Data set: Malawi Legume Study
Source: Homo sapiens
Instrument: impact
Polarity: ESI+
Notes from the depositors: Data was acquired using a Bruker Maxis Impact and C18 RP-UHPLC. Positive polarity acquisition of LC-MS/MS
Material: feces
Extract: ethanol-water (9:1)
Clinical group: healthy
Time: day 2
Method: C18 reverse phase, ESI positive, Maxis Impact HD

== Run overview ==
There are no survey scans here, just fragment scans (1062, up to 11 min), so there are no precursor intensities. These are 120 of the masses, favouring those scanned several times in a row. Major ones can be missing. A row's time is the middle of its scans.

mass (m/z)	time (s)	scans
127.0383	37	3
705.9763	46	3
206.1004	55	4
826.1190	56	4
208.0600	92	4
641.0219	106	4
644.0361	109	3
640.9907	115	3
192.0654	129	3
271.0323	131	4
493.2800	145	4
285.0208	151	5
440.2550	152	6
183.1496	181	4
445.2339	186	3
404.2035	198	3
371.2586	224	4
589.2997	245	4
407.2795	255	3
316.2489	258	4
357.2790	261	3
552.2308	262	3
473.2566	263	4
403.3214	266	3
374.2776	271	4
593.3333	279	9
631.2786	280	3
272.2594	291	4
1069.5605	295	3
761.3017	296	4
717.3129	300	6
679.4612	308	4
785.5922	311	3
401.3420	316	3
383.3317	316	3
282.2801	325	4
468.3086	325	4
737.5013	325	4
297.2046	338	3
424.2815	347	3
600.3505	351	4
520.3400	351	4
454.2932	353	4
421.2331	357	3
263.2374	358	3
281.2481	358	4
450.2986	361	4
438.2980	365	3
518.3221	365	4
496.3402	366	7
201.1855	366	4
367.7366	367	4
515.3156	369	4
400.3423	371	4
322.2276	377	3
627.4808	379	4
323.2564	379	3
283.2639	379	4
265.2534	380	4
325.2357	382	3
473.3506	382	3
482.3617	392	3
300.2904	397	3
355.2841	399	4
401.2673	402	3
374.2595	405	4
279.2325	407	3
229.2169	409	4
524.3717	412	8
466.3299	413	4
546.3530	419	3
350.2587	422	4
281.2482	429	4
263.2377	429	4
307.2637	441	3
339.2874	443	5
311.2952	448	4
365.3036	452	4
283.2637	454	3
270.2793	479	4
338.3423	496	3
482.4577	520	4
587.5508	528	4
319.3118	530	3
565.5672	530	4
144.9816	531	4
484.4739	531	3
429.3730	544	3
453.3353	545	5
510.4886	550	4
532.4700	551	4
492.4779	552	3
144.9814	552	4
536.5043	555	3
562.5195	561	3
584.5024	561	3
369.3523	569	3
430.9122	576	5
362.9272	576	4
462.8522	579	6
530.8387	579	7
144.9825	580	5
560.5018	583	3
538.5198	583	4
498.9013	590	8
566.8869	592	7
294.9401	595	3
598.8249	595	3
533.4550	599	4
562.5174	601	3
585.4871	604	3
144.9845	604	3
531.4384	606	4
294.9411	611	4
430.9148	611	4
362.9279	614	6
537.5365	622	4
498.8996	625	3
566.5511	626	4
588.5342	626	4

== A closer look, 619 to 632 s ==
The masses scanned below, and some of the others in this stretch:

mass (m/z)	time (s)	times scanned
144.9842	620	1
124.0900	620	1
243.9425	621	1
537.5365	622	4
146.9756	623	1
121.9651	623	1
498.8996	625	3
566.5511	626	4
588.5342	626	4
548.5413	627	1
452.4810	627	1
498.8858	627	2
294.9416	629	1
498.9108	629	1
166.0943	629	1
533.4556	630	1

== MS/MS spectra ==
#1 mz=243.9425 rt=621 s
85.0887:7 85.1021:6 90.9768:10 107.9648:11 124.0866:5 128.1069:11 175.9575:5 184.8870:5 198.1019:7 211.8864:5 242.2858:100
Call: No confident formula. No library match.

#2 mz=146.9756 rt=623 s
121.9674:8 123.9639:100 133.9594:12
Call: Likely inorganic or metal-containing ion. Confidence 0.80.

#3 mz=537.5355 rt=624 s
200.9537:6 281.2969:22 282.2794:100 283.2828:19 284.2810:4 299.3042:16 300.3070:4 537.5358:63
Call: C34H69N2O2+; most likely C34H68N2O2 as [M+H]+. No structure assigned. This scan alone may not settle the call. Confidence 0.78.
Annotated peaks: m/z 282.2794 C18H36NO+; m/z 299.3042 C18H39N2O+; m/z 537.5358 C34H69N2O2+ (precursor)
Ranked candidates for C34H68N2O2 [M+H]+: 0.17 N-[2-(hexadecanoylamino)ethyl]hexadecanamide, CCCCCCCCCCCCCCCC(=O)NCCNC(=O)CCCCCCCCCCCCCCC; 0.03 2-hexyl-N-[2-(2-hexyldecanoylamino)ethyl]decanamide, CCCCCCCCC(CCCCCC)C(=O)NCCNC(=O)C(CCCCCC)CCCCCCCC; 0.80 not listed

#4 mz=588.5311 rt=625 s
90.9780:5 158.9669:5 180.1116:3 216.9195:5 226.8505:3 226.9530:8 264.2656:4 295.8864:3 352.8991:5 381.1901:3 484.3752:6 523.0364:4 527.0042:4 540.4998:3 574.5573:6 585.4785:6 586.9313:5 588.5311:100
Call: Tentative composition C36H71NNaO3+. Another ion of the same compound would help confirm this.

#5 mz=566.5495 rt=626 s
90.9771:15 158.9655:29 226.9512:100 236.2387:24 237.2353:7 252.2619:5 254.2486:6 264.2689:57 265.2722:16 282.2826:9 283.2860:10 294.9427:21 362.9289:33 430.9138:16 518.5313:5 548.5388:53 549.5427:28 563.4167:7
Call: Composition C36H72NO3+; not identified further. This scan alone may not settle the call. Some main peaks are unassigned, so the spectrum may be mixed.

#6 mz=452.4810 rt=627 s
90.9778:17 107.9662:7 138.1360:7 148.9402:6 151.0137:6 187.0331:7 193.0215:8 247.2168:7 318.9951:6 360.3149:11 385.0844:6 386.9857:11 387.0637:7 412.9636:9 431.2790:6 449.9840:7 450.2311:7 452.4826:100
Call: Tentative composition C30H62NO+. This scan alone may not settle the call.

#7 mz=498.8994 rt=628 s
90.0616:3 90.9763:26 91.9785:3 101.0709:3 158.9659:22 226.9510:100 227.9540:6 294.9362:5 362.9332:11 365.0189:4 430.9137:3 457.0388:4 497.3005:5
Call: Likely salt cluster ion. Confidence 0.80.

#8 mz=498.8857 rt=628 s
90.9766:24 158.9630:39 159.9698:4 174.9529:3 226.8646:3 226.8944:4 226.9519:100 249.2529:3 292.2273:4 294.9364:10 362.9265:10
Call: Likely inorganic or metal-containing ion. Confidence 0.80.

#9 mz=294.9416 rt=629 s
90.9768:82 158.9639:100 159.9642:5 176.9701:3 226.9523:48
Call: Likely salt cluster ion. Confidence 0.97.

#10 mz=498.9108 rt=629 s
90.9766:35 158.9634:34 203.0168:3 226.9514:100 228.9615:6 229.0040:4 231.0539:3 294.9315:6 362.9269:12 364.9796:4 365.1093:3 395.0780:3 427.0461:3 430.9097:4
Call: Likely inorganic or metal-containing ion. Confidence 0.80.

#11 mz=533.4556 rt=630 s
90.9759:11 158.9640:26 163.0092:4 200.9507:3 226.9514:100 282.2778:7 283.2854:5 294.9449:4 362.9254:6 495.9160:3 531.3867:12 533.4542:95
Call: Tentative composition C29H61N2O6+. This scan alone may not settle the call. Some main peaks are unassigned, so the spectrum may be mixed.

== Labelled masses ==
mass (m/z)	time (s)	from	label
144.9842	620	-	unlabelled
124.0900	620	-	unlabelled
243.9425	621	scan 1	unlabelled
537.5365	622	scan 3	probably C34H68N2O2 [M+H]+
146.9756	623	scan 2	probably an inorganic or metal-containing ion
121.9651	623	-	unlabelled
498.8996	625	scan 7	probably a salt cluster ion
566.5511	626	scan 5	probably C36H72NO3+ (the spectrum may be mixed)
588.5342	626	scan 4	tentatively C36H71NNaO3+
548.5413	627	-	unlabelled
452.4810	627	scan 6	tentatively C30H62NO+
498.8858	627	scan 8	probably an inorganic or metal-containing ion
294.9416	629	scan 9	probably a salt cluster ion
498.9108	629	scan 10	probably an inorganic or metal-containing ion
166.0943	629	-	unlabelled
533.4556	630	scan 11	tentatively C29H61N2O6+ (the spectrum may be mixed)